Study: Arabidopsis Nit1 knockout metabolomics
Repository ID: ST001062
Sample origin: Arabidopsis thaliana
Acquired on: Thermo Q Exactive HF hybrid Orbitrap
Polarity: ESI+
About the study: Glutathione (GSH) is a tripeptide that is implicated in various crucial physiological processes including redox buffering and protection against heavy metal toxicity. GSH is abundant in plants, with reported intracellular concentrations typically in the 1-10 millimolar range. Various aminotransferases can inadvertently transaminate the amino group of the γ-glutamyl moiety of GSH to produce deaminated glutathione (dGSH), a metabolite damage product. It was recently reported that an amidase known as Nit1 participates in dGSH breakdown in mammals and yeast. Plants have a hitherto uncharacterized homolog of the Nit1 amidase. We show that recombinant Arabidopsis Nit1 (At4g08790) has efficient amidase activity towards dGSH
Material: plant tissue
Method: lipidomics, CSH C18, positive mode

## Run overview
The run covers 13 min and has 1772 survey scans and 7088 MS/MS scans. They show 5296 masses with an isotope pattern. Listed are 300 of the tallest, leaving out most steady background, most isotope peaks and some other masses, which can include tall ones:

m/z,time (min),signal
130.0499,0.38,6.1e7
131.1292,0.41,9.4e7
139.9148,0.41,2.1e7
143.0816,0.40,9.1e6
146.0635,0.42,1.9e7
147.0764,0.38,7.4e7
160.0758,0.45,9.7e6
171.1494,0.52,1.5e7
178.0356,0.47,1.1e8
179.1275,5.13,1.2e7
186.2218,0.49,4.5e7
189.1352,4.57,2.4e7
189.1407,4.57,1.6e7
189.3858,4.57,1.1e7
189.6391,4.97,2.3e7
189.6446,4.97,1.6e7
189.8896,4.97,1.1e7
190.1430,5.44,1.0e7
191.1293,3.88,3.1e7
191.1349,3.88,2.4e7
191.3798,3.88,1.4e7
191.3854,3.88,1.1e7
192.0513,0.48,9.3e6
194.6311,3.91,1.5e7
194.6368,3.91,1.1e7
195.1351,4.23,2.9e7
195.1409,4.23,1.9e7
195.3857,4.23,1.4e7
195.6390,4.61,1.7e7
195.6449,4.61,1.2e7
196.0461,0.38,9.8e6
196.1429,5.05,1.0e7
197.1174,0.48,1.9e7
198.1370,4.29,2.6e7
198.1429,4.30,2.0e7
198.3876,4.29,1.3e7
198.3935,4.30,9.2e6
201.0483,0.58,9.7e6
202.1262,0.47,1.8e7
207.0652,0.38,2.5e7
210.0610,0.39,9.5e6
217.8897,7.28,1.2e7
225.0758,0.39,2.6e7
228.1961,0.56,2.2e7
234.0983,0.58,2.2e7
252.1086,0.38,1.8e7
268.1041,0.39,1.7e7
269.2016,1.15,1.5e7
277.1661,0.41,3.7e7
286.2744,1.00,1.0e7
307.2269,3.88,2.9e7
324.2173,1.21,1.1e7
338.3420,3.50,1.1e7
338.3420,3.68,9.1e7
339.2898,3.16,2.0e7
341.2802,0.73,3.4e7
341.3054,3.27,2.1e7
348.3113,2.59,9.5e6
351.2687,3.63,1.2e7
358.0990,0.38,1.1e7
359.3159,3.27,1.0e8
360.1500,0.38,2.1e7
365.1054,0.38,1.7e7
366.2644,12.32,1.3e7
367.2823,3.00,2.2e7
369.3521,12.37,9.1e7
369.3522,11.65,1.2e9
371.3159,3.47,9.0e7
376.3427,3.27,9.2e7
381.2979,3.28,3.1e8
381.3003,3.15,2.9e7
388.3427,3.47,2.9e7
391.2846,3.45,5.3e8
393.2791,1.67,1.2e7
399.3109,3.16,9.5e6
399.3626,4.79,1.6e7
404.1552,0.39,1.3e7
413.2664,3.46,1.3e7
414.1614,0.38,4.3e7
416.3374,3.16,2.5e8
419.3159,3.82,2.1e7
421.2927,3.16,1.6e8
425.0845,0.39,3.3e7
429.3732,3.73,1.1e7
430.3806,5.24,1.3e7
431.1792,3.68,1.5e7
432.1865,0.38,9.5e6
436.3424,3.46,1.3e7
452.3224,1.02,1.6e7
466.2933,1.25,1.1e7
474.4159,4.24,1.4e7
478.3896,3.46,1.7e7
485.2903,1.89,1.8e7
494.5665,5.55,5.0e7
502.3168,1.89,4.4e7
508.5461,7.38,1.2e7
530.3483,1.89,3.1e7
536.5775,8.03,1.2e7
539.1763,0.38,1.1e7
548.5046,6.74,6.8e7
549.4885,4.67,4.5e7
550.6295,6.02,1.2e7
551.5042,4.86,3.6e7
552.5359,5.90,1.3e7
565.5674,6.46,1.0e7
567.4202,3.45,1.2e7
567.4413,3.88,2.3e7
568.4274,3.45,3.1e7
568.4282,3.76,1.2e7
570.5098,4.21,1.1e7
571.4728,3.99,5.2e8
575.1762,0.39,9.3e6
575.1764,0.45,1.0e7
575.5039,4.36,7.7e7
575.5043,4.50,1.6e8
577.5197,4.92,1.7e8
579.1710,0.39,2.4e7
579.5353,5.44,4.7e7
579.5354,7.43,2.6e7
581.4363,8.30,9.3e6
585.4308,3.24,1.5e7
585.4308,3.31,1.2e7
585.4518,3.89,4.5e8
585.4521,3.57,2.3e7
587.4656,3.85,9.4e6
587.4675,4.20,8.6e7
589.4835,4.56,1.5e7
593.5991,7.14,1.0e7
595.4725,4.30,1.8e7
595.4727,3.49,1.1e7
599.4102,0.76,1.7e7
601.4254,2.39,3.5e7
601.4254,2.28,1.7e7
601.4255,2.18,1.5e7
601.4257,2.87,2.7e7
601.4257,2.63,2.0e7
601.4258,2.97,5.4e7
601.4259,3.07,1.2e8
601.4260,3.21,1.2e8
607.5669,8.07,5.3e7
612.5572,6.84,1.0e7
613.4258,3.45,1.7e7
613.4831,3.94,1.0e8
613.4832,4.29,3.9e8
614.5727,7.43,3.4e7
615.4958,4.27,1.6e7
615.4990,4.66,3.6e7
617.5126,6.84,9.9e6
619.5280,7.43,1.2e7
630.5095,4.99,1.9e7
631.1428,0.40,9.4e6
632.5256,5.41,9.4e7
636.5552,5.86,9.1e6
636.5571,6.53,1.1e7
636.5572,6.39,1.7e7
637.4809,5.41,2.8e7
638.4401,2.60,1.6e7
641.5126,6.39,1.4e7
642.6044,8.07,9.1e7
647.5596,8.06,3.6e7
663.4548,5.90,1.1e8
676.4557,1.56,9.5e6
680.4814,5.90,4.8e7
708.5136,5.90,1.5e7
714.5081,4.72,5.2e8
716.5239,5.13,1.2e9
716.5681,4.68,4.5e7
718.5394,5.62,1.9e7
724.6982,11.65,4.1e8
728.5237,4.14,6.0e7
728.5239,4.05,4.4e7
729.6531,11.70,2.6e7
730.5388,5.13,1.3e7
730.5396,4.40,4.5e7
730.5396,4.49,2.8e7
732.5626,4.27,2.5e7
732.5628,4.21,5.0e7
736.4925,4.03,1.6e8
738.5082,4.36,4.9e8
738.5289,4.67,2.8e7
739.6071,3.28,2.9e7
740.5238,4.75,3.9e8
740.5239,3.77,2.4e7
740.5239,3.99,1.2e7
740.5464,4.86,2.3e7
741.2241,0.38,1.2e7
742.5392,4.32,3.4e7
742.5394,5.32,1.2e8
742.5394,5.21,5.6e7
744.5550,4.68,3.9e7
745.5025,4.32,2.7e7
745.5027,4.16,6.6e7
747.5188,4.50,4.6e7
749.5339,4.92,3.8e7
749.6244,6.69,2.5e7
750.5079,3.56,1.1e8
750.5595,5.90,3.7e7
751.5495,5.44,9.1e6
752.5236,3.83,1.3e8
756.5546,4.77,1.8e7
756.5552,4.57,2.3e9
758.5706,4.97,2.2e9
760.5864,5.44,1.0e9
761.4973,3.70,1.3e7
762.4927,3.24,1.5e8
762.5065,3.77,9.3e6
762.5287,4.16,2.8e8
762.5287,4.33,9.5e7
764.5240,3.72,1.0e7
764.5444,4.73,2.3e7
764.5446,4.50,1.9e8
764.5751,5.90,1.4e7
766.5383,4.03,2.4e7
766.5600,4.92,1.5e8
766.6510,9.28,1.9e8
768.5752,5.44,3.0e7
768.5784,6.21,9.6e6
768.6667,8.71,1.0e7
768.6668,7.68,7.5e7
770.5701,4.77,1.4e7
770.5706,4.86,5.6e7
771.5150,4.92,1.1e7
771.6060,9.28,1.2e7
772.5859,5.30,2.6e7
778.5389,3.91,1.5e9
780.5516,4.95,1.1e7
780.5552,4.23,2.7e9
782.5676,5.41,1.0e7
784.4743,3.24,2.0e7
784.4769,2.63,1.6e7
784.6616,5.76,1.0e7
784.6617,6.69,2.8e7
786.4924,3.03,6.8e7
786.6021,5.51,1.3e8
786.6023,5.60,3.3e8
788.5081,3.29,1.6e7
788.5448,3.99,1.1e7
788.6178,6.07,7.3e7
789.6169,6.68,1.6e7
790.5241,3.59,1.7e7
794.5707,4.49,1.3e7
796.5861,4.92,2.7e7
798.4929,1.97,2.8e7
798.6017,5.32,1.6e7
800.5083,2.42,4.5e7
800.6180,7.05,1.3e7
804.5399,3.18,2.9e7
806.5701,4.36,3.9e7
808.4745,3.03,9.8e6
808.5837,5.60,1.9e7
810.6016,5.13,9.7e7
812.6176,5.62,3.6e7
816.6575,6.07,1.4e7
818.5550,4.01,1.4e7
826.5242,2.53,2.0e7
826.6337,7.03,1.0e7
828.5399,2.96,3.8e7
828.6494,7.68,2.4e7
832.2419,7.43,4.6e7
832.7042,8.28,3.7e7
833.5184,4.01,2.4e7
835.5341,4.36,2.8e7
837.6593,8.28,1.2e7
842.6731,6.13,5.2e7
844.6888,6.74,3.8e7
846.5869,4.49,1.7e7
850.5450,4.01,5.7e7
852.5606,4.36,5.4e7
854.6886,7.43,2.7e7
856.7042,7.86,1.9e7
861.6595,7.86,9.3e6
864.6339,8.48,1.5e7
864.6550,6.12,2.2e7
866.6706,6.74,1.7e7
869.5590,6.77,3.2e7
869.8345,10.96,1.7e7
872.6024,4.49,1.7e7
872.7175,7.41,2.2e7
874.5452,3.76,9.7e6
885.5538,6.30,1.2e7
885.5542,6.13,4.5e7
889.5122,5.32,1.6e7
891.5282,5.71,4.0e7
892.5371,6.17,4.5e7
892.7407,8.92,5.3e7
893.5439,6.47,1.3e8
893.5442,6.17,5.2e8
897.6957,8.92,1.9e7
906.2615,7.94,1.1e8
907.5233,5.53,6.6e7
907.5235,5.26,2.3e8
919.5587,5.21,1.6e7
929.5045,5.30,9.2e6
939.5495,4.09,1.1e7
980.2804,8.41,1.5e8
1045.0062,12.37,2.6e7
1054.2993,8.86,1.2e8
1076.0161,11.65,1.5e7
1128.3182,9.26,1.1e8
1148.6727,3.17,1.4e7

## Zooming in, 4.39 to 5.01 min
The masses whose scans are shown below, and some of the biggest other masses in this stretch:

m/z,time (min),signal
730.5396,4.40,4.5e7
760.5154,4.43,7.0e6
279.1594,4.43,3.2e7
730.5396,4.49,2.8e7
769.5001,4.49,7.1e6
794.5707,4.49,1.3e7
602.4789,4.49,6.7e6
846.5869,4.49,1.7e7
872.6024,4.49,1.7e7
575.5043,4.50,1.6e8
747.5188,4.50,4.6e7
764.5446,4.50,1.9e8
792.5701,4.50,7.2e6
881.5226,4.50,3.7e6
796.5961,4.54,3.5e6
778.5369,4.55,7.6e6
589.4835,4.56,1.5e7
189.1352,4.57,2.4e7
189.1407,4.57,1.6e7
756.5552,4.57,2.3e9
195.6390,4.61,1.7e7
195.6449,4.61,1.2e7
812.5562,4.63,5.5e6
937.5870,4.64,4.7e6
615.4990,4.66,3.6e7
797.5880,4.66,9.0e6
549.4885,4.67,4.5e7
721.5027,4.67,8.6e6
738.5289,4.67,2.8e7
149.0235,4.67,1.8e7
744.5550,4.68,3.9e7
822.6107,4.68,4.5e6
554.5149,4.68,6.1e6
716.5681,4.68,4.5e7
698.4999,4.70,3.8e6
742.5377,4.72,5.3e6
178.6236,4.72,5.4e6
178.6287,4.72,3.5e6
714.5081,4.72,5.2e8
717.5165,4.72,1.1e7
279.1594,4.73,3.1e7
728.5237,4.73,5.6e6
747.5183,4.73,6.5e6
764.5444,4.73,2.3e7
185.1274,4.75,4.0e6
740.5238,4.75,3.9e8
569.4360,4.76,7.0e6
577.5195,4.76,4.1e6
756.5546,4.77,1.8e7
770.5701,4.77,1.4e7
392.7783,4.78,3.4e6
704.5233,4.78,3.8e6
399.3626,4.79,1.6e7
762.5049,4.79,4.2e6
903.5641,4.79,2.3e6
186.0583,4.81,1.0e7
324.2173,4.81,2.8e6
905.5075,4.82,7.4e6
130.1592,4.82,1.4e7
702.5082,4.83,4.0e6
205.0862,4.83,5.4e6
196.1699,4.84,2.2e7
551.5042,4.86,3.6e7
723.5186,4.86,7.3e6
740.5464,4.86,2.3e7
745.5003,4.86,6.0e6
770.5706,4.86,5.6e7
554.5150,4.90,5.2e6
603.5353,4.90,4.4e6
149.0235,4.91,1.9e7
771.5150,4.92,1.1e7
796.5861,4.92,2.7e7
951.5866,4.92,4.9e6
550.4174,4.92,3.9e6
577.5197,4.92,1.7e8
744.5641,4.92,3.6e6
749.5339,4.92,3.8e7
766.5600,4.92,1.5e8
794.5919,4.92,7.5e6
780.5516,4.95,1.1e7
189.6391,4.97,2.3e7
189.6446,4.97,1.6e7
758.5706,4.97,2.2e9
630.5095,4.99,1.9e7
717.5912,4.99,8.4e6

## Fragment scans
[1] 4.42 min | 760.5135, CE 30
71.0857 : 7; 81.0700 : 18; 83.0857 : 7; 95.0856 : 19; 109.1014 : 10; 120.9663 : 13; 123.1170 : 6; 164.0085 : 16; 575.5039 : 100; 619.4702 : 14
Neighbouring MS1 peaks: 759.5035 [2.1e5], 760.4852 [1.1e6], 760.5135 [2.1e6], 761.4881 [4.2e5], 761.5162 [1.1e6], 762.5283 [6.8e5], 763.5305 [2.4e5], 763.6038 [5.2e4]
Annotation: phosphatidylserine; PS 34:2; C40H74NO10P; [M+H]+.
Peaks:
  71.0857: C5H11+
  81.0700: C6H9+
  83.0857: C6H11+
  95.0856: C7H11+
  109.1014: C8H13+
  123.1170: C9H15+
  575.5039: C37H67O4+ (loss of C3H8NO6P)
  619.4702: C34H68O7P+ (loss of C6H7NO3)

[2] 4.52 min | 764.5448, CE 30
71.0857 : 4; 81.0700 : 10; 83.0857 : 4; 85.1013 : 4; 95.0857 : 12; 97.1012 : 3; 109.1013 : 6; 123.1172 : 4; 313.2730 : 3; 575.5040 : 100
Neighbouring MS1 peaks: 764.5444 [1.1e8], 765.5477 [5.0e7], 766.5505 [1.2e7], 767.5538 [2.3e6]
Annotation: PG 34:2, C40H75O10P, [M+NH4]+; phosphatidylglycerol (or its isomer BMP) by its class-specific fragments.
Peaks:
  71.0857: C5H11+
  81.0700: C6H9+
  83.0857: C6H11+
  95.0857: C7H11+
  109.1013: C8H13+
  123.1172: C9H15+
  575.5040: C37H67O4+

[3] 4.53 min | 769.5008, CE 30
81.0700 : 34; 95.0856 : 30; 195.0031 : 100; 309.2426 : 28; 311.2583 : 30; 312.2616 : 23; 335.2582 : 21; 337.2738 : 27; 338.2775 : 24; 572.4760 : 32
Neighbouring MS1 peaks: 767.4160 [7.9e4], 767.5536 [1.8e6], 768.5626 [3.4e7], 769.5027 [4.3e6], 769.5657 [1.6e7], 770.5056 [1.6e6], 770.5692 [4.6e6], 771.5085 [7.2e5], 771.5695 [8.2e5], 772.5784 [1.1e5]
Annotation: Elutes with scan 2, and the two masses fit one molecule, C40H75O10P, as [M+NH4]+ there and [M+Na]+ here. So this ion is probably C40H75NaO10P+.
Peaks:
  81.0700: C6H9+
  95.0856: C7H11+
  195.0031: C3H9NaO6P+
  309.2426: C19H33O3+
  311.2583: C19H35O3+
  335.2582: C21H35O3+
  337.2738: C21H37O3+

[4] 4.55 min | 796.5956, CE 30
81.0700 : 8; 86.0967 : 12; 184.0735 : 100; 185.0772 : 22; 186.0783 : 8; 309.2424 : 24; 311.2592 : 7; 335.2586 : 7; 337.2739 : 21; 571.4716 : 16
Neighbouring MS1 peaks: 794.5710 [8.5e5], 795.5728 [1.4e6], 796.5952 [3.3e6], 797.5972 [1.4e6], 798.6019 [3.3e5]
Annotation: By mass alone: 86.0967 C5H12N+, 81.0700 C6H9+. No confident formula. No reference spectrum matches.

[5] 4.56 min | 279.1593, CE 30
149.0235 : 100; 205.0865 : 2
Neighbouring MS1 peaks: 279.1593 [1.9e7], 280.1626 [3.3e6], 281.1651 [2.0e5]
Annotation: [M+H]+ of C16H22O4; a weak lead is Dibutyl phthalate, CCCCOC(=O)c1ccccc1C(=O)OCCCC or something close to it. (p = 0.62). Likely class: Benzene and substituted derivatives.
Chance of each structure for C16H22O4 [M+H]+:
  Dibutyl phthalate, CCCCOC(=O)c1ccccc1C(=O)OCCCC 48%
  Diisobutyl phthalate, CC(C)COC(=O)c1ccccc1C(=O)OCC(C)C 7%
  Octyl hydrogen phthalate, CCCCCCCCOC(=O)c1ccccc1C(=O)O 6%
  not listed 39%
Peaks:
  149.0235: C8H5O3+ (loss of C8H18O)

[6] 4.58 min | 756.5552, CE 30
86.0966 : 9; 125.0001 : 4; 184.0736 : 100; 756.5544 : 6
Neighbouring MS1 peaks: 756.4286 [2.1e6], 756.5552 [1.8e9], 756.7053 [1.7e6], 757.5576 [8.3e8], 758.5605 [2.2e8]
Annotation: Likely formula C42H78NO8P ([M+H]+, ion C42H79NO8P+). (p = 0.93). Likely class: Glycerophospholipids.
Peaks:
  86.0966: C5H12N+
  125.0001: C2H6O4P+
  184.0736: C5H15NO4P+
  756.5544: C42H79NO8P+ (precursor)

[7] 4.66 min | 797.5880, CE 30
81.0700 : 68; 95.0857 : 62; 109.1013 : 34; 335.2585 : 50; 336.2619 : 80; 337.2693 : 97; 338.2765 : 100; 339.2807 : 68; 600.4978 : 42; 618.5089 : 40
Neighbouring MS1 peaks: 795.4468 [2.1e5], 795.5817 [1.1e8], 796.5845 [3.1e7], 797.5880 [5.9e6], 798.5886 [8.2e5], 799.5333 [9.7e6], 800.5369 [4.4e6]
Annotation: Ion formula C45H83NO8P+; adduct and structure open. (p = 0.90) Likely class: Glycerophospholipids. The selected precursor is its M+1 isotope peak.

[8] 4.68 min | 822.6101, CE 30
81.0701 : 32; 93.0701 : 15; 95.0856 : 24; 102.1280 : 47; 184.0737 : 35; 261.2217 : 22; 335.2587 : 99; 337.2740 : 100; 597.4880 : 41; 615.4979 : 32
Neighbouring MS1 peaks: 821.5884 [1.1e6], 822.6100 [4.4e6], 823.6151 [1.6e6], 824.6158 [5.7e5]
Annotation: By mass alone: 102.1280 C6H16N+, 95.0856 C7H11+, 93.0701 C7H9+, 81.0701 C6H9+. No confident formula. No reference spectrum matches.

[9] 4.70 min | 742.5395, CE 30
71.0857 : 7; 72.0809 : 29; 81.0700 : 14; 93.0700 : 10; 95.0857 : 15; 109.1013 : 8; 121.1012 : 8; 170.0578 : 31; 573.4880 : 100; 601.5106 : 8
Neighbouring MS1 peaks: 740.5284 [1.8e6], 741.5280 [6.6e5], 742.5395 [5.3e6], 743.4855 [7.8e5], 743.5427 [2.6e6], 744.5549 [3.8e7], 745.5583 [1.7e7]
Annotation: Likely formula C41H76NO8P ([M+H]+, ion C41H77NO8P+). (p = 1.00). Likely class: Glycerophospholipids.
Chance of each structure for C41H76NO8P [M+H]+:
  CCC=CCC=CCC=CCCCCCCCC(=O)OCC(COP(=O)(O)OCCN(C)C)OC(=O)CCCCCCCCCCCCCCC 29%
  CCC=CCC=CCC=CCCCCCCCC(=O)OC(COC(=O)CCCCCCCCCCCCCCC)COP(=O)(O)OCCN(C)C 10%
  CCCCC=CCCCCCCCC(=O)OCC(COP(=O)(O)OCCN(C)C)OC(=O)CCCCCCCCCC=CCC=CCCCCC 6%
  CCCCC=CCCCCCCCC(=O)OC(COC(=O)CCCCCCCCCC=CCC=CCCCCC)COP(=O)(O)OCCN(C)C 4%
  not listed 51%
Peaks:
  71.0857: C5H11+
  72.0809: C4H10N+
  81.0700: C6H9+
  93.0700: C7H9+
  95.0857: C7H11+
  109.1013: C8H13+
  121.1012: C9H13+
  170.0578: C4H13NO4P+
  573.4880: C37H65O4+ (loss of C4H12NO4P)

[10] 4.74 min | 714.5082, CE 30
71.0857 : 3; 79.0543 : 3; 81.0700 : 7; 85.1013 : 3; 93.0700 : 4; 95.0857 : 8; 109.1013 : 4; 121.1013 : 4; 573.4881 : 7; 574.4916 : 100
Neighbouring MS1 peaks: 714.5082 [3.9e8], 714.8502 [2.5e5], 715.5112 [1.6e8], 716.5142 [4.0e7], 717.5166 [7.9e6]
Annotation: Ion formula C39H73NO8P+; adduct and structure open.

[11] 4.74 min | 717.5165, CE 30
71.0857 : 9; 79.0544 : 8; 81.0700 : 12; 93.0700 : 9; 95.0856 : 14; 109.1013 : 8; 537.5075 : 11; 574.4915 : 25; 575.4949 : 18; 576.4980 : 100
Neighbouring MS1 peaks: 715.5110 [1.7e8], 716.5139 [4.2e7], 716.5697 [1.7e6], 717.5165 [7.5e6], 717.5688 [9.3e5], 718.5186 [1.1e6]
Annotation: Losses from the precursor: C2H8NO4P to 576.4980. By mass alone: 109.1013 C8H13+, 95.0856 C7H11+, 93.0700 C7H9+, 81.0700 C6H9+, 79.0544 C6H7+, 71.0857 C5H11+. Tentative formulas, best first: C40H69N4O7+ 0.11. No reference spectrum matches.

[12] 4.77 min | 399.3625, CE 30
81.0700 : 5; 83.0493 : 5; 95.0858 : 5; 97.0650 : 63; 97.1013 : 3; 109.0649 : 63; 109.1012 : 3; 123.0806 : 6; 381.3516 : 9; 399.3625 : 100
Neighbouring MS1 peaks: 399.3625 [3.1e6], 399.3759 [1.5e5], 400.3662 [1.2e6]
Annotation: Tentatively campest-4-en-3-one, CC(C)C(C)CCC(C)C1CCC2C3CCC4=CC(=O)CCC4(C)C3CCC12C (C28H46O, [M+H]+). (p = 0.70). Likely class: Steroids and steroid derivatives.
Chance of each structure for C28H46O [M+H]+:
  campest-4-en-3-one, CC(C)C(C)CCC(C)C1CCC2C3CCC4=CC(=O)CCC4(C)C3CCC12C 70%
  CCC(C)CCCC(C)C1CCC2C3CCC4=CC(=O)CCC4(C)C3CCC12C 3%
  not listed 27%
Peaks:
  81.0700: C6H9+
  83.0493: C5H7O+
  95.0858: C7H11+
  97.0650: C6H9O+
  97.1013: C7H13+
  109.0649: C7H9O+
  109.1012: C8H13+
  123.0806: C8H11O+
  381.3516: C28H45+ (loss of H2O)
  399.3625: C28H47O+ (precursor)

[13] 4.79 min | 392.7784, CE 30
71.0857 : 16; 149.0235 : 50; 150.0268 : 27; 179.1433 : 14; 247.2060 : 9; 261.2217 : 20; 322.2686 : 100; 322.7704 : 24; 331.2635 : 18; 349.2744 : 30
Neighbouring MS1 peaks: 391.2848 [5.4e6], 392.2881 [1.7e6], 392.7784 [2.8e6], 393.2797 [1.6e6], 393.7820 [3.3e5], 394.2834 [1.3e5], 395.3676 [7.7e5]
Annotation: By mass alone: 71.0857 C5H11+. No confident formula. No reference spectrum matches.

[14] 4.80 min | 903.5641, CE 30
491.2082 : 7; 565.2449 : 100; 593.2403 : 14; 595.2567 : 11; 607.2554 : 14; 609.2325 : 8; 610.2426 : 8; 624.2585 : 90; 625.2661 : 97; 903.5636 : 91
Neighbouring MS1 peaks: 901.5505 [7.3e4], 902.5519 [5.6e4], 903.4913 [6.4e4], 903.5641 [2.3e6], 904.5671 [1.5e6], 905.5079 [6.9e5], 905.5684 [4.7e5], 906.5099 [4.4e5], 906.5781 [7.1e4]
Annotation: Best ion formula, uncertain: C55H75N4O7+. The call may need more than this one scan. (p = 0.63).
Peaks:
  565.2449: C33H33N4O5+
  593.2403: C34H33N4O6+
  595.2567: C34H35N4O6+
  607.2554: C35H35N4O6+
  624.2585: C35H36N4O7+•
  625.2661: C35H37N4O7+
  903.5636: C55H75N4O7+ (precursor)

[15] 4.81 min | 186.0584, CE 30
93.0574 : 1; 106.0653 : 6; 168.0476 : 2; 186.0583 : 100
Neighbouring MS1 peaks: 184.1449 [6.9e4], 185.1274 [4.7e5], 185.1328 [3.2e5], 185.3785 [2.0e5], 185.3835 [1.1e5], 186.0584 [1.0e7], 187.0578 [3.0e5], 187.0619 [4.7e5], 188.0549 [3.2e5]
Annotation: Best ion formula, uncertain: C8H12NO2S+. The call may need more than this one scan. (p = 0.81).
Peaks:
  93.0574: C6H7N+•
  106.0653: C7H8N+ (loss of CH4O2S)
  168.0476: C8H10NOS+ (loss of H2O)
  186.0583: C8H12NO2S+ (precursor)

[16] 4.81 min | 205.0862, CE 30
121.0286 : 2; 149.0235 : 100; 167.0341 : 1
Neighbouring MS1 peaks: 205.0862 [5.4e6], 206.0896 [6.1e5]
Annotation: Ion formula C12H13O3+; adduct and structure open. Possibly formed in the source. (p = 0.98).
Peaks:
  149.0235: C8H5O3+ (loss of C4H8)

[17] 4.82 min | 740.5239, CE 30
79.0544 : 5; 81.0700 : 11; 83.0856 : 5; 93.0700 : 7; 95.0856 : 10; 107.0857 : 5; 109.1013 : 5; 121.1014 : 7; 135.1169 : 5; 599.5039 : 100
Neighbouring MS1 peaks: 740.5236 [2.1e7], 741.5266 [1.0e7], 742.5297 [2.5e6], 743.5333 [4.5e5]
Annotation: PE 36:4, C41H74NO8P, [M+H]+; phosphatidylethanolamine by its class-specific fragments.
Peaks:
  79.0544: C6H7+
  81.0700: C6H9+
  83.0856: C6H11+
  93.0700: C7H9+
  95.0856: C7H11+
  107.0857: C8H11+
  109.1013: C8H13+
  121.1014: C9H13+
  135.1169: C10H15+
  599.5039: C39H67O4+ (loss of C2H8NO4P)

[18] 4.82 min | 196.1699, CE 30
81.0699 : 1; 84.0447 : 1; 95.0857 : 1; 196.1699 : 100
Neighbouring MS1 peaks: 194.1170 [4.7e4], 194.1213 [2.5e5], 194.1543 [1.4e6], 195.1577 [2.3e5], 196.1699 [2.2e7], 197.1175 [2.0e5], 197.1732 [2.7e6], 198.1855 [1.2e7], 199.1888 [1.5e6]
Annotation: Ion formula C12H22NO+; adduct and structure open. (p = 1.00).
Peaks:
  81.0699: C6H9+ (loss of C6H13NO)
  84.0447: C4H6NO+ (loss of C8H16)
  95.0857: C7H11+ (loss of C5H11NO)
  196.1699: C12H22NO+ (precursor)

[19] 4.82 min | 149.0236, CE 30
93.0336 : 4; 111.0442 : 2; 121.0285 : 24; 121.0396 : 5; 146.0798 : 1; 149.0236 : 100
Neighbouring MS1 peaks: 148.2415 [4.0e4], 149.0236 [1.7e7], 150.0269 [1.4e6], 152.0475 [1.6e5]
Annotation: Ion formula C8H5O3+; adduct and structure open. (p = 1.00).
Peaks:
  93.0336: C6H5O+ (loss of C2O2)
  121.0285: C7H5O2+ (loss of CO)
  149.0236: C8H5O3+ (precursor)

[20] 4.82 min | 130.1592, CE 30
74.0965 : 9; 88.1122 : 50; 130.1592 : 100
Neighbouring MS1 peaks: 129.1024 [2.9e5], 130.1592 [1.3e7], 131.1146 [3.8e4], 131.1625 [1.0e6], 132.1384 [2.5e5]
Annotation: Ion formula C8H20N+; adduct and structure open. (p = 1.00). Likely class: Organonitrogen compounds.
Peaks:
  74.0965: C4H12N+ (loss of C4H8)
  88.1122: C5H14N+ (loss of C3H6)
  130.1592: C8H20N+ (precursor)

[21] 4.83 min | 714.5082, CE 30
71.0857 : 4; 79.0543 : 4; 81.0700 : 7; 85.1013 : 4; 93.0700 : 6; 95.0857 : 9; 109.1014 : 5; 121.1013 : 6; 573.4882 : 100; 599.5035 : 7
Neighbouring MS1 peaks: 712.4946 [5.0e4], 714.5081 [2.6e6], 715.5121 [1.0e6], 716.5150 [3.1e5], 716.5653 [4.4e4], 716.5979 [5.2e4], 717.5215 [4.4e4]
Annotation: Level 3: PE 34:3 | C39H72NO8P | [M+H]+.
Peaks:
  79.0543: C6H7+
  81.0700: C6H9+
  93.0700: C7H9+
  95.0857: C7H11+
  109.1014: C8H13+
  121.1013: C9H13+
  573.4882: C37H65O4+ (loss of C2H8NO4P)

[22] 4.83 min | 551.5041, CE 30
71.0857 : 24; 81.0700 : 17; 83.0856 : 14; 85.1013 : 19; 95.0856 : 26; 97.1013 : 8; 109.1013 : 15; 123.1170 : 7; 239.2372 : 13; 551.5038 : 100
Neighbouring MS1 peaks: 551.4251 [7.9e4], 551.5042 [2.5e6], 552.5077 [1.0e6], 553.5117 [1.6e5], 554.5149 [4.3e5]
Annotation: Ion formula C35H67O4+; adduct and structure open. (p = 1.00). Likely class: Glycerolipids.
Peaks:
  71.0857: C5H11+
  81.0700: C6H9+
  83.0856: C6H11+
  85.1013: C6H13+
  95.0856: C7H11+
  97.1013: C7H13+
  109.1013: C8H13+
  123.1170: C9H15+
  239.2372: C16H31O+
  551.5038: C35H67O4+ (precursor)

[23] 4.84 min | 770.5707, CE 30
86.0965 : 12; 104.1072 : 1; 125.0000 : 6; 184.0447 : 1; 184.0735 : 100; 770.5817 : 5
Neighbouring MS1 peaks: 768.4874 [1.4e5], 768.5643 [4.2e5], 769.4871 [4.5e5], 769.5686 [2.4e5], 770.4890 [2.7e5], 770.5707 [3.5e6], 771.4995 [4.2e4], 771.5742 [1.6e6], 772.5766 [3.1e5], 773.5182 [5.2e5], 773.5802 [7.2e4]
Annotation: Ion formula C43H81NO8P+; adduct and structure open. (p = 1.00). Likely class: Glycerophospholipids.
Peaks:
  86.0965: C5H12N+
  125.0000: C2H6O4P+
  184.0735: C5H15NO4P+

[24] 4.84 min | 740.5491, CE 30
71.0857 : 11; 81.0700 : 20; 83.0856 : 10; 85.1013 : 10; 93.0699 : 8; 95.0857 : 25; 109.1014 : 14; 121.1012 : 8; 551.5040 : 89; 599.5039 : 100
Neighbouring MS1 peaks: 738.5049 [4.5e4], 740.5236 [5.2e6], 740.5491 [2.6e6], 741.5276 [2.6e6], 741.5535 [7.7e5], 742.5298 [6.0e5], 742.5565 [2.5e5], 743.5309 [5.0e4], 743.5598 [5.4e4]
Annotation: By mass alone: 121.1012 C9H13+, 109.1014 C8H13+, 95.0857 C7H11+, 93.0699 C7H9+, 85.1013 C6H13+, 83.0856 C6H11+, 81.0700 C6H9+, 71.0857 C5H11+. Tentative formulas, best first: C45H74NO7+ 0.19. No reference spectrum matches. The spectrum may be mixed.

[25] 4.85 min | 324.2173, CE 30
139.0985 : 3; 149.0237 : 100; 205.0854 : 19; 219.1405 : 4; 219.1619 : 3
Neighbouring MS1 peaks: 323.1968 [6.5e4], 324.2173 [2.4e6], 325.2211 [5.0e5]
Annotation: Ion formula C18H30NO4+; adduct and structure open. (p = 0.98). Likely class: Benzene and substituted derivatives. Possibly formed in the source.
Peaks:
  149.0237: C8H5O3+

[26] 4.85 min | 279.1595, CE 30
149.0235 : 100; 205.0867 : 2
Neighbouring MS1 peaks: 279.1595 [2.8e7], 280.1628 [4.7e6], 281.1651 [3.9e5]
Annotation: [M+H]+ of C16H22O4; a weak lead is Dibutyl phthalate, CCCCOC(=O)c1ccccc1C(=O)OCCCC or something close to it. (p = 0.61). Likely class: Benzene and substituted derivatives.
Chance of each structure for C16H22O4 [M+H]+:
  Dibutyl phthalate, CCCCOC(=O)c1ccccc1C(=O)OCCCC 47%
  Diisobutyl phthalate, CC(C)COC(=O)c1ccccc1C(=O)OCC(C)C 7%
  Octyl hydrogen phthalate, CCCCCCCCOC(=O)c1ccccc1C(=O)O 5%
  not listed 41%
Peaks:
  149.0235: C8H5O3+ (loss of C8H18O)

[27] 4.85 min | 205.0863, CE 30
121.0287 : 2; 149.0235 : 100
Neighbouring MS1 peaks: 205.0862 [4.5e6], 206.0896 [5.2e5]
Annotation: Ion formula C12H13O3+; adduct and structure open. Possibly formed in the source. (p = 0.96).
Peaks:
  149.0235: C8H5O3+ (loss of C4H8)

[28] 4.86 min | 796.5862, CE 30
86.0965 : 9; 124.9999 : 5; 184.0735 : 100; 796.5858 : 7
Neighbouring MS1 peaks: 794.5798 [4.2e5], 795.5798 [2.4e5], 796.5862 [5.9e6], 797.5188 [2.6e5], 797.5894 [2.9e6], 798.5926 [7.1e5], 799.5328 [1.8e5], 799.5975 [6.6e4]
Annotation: Best ion formula, uncertain: C45H83NO8P+.
Peaks:
  86.0965: C5H12N+
  124.9999: C2H6O4P+
  184.0735: C5H15NO4P+
  796.5858: C45H83NO8P+ (precursor)

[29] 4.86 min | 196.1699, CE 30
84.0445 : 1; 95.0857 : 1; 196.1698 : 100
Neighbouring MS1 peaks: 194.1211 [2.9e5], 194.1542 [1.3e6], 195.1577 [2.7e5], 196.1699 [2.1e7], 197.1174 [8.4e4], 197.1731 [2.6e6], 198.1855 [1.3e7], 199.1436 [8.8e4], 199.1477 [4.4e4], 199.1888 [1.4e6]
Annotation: Ion formula C12H22NO+; adduct and structure open. (p = 0.99).
Peaks:
  84.0445: C4H6NO+ (loss of C8H16)
  95.0857: C7H11+ (loss of C5H11NO)
  196.1698: C12H22NO+ (precursor)

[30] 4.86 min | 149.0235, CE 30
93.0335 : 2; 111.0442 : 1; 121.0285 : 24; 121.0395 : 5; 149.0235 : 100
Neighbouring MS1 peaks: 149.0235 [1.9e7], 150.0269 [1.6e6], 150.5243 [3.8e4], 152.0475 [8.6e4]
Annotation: Ion formula C8H5O3+; adduct and structure open. (p = 1.00).
Peaks:
  93.0335: C6H5O+ (loss of C2O2)
  121.0285: C7H5O2+ (loss of CO)
  149.0235: C8H5O3+ (precursor)

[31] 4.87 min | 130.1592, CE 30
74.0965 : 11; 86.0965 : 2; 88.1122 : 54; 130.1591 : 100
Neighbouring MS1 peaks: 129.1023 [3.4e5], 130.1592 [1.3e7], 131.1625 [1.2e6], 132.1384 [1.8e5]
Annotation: Ion formula C8H20N+; adduct and structure open. (p = 1.00). Likely class: Organonitrogen compounds.
Peaks:
  74.0965: C4H12N+ (loss of C4H8)
  88.1122: C5H14N+ (loss of C3H6)
  130.1591: C8H20N+ (precursor)

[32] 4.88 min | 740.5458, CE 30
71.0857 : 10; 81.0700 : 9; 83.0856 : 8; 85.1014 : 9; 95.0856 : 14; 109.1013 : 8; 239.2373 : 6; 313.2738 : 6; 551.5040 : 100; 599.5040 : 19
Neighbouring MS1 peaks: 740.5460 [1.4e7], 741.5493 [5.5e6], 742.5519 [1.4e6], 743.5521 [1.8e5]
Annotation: Lipid: PG 32:0 (C38H75O10P, [M+NH4]+).
Peaks:
  71.0857: C5H11+
  81.0700: C6H9+
  83.0856: C6H11+
  85.1014: C6H13+
  95.0856: C7H11+
  109.1013: C8H13+
  239.2373: C16H31O+
  313.2738: C19H37O3+
  551.5040: C35H67O4+

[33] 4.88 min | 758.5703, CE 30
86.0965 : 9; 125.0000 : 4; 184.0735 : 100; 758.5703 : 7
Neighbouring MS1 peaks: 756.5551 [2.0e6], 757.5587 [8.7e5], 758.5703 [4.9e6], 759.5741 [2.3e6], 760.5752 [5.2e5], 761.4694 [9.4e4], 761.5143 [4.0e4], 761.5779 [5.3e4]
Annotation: [M+H]+ of PC 34:2, C42H80NO8P. (p = 0.99).
Peaks:
  86.0965: C5H12N+
  125.0000: C2H6O4P+
  184.0735: C5H15NO4P+
  758.5703: C42H81NO8P+ (precursor)

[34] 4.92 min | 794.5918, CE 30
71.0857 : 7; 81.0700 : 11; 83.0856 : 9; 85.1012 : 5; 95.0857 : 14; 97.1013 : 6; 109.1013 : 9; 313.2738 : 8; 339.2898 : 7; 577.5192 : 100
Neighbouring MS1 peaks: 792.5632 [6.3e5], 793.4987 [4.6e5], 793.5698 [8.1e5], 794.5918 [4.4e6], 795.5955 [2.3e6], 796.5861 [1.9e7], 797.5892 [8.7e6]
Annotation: Best ion formula, uncertain: C42H85NO10P+.
Peaks:
  71.0857: C5H11+
  81.0700: C6H9+
  83.0856: C6H11+
  85.1012: C6H13+
  95.0857: C7H11+
  97.1013: C7H13+
  109.1013: C8H13+
  313.2738: C19H37O3+
  339.2898: C21H39O3+
  577.5192: C37H69O4+

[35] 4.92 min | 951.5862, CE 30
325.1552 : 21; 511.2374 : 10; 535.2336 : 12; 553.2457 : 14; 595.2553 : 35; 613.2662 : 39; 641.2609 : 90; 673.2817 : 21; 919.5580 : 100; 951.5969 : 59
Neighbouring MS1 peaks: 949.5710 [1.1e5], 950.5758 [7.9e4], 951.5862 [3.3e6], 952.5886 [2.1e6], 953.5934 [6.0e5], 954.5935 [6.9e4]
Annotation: Losses from the precursor: CH4O to 919.5580. No confident formula. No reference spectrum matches.

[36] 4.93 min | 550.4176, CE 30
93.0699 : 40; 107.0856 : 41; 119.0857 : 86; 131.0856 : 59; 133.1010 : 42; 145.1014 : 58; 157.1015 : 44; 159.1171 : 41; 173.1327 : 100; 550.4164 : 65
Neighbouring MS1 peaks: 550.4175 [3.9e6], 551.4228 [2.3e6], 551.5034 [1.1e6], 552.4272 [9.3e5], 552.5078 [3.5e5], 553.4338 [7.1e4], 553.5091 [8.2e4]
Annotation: By mass alone: 173.1327 C13H17+, 159.1171 C12H15+, 157.1015 C12H13+, 145.1014 C11H13+, 133.1010 C10H13+, 131.0856 C10H11+, 119.0857 C9H11+, 107.0856 C8H11+, 93.0699 C7H9+. No confident formula. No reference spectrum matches.

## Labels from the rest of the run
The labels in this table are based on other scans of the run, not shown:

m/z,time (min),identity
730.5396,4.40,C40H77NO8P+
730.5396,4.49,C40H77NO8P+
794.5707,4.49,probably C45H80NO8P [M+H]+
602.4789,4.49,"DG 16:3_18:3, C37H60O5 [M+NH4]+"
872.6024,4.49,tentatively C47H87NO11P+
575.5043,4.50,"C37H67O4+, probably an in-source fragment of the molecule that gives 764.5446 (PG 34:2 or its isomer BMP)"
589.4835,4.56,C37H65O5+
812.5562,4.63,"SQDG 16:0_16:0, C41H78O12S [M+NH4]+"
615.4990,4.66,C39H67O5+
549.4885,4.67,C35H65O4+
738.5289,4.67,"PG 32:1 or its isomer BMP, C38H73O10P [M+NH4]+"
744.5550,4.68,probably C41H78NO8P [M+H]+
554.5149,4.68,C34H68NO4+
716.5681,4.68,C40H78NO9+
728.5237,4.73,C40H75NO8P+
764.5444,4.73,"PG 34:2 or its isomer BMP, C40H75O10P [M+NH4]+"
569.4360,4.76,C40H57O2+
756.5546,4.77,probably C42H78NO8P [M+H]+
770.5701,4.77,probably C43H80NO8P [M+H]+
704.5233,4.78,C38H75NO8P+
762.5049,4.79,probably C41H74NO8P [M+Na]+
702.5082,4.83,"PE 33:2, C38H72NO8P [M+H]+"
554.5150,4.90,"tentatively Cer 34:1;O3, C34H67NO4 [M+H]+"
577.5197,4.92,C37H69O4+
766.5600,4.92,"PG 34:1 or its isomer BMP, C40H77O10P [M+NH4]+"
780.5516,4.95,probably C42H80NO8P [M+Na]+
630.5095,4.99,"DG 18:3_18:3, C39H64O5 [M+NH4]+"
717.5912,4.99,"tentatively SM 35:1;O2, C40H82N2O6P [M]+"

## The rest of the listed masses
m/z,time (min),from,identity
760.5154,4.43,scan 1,"PS 34:2, C40H74NO10P [M+H]+"
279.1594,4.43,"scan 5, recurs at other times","tentatively Dibutyl phthalate or an isomer, C16H22O4 [M+H]+, usually a lab contaminant (perhaps background, or a peak's tail)"
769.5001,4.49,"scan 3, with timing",probably [M+Na]+ of the molecule that gives 764.5446 (PG 34:2 or its isomer BMP)
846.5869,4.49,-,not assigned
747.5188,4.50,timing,probably [M+H]+ of the molecule that gives 764.5446 (PG 34:2 or its isomer BMP)
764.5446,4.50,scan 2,"PG 34:2 or its isomer BMP, C40H75O10P [M+NH4]+"
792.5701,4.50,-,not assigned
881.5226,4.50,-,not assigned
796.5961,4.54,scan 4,not assigned
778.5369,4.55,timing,probably [M+Na]+ of the molecule that gives 756.5552 (C42H78NO8P)
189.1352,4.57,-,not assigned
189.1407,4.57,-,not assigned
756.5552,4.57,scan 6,probably C42H78NO8P [M+H]+
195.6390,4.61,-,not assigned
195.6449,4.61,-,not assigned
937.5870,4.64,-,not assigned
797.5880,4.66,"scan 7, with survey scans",probably an isotope peak of 794.5784
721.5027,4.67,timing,probably [M+H]+ of the molecule that gives 738.5289 (PG 32:1 or its isomer BMP)
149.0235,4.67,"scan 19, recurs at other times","C8H5O3+ (perhaps background, or a peak's tail)"
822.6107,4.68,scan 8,not assigned
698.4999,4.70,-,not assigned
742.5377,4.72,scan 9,probably C41H76NO8P [M+H]+
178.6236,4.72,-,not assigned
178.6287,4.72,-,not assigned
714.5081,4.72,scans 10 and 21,"PE 34:3, C39H72NO8P [M+H]+"
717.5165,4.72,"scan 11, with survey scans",probably an isotope peak of 714.5081
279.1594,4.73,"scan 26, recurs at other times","tentatively Dibutyl phthalate or an isomer, C16H22O4 [M+H]+, usually a lab contaminant (perhaps background, or a peak's tail)"
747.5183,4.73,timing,probably [M+H]+ of the molecule that gives 764.5444 (PG 34:2 or its isomer BMP)
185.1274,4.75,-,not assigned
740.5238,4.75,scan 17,"PE 36:4, C41H74NO8P [M+H]+"
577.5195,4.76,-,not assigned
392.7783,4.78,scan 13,not assigned
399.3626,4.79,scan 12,"tentatively campest-4-en-3-one, C28H46O [M+H]+"
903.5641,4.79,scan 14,tentatively C55H75N4O7+
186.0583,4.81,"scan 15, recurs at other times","tentatively C8H12NO2S+ (perhaps background, or a peak's tail)"
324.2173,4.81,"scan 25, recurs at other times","C18H30NO4+ (perhaps background, or a peak's tail)"
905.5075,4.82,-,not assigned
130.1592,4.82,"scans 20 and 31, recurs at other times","C8H20N+ (perhaps background, or a peak's tail)"
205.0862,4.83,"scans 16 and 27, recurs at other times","C12H13O3+ (perhaps background, or a peak's tail)"
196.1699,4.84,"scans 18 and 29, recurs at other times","C12H22NO+ (perhaps background, or a peak's tail)"
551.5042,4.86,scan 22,C35H67O4+
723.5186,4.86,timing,probably [M+H]+ of the molecule that gives 740.5464 (PG 32:0 or its isomer BMP)
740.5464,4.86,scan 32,"PG 32:0 or its isomer BMP, C38H75O10P [M+NH4]+"
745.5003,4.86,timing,probably [M+Na]+ of the molecule that gives 740.5464 (PG 32:0 or its isomer BMP)
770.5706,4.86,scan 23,C43H81NO8P+
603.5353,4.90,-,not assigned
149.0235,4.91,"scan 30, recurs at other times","C8H5O3+ (perhaps background, or a peak's tail)"
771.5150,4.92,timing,probably [M+Na]+ of the molecule that gives 766.5600 (PG 34:1 or its isomer BMP)
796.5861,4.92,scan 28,tentatively C45H83NO8P+
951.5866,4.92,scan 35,not assigned
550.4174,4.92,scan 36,not assigned
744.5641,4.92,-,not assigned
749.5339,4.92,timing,probably [M+H]+ of the molecule that gives 766.5600 (PG 34:1 or its isomer BMP)
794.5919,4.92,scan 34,tentatively C42H85NO10P+
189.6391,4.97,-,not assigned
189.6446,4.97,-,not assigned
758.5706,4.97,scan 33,"PC 34:2, C42H80NO8P [M+H]+"

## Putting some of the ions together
- At 4.50 min, 4 masses probably come from one molecule, PG 34:2 or its isomer BMP (C40H75O10P): 764.5446 [M+NH4]+, 747.5188 [M+H]+, 769.5001 [M+Na]+ and 575.5043 fragment.
- At 4.57 min, 2 masses probably come from one molecule, C42H78NO8P: 756.5552 [M+H]+ and 778.5369 [M+Na]+.
- At 4.67 min, 2 masses probably come from one molecule, PG 32:1 or its isomer BMP (C38H73O10P): 738.5289 [M+NH4]+ and 721.5027 [M+H]+.
- At 4.73 min, 2 masses probably come from one molecule, PG 34:2 or its isomer BMP (C40H75O10P): 764.5444 [M+NH4]+ and 747.5183 [M+H]+.
- At 4.86 min, 3 masses probably come from one molecule, PG 32:0 or its isomer BMP (C38H75O10P): 740.5464 [M+NH4]+, 723.5186 [M+H]+ and 745.5003 [M+Na]+.
- At 4.92 min, 3 masses probably come from one molecule, PG 34:1 or its isomer BMP (C40H77O10P): 766.5600 [M+NH4]+, 749.5339 [M+H]+ and 771.5150 [M+Na]+.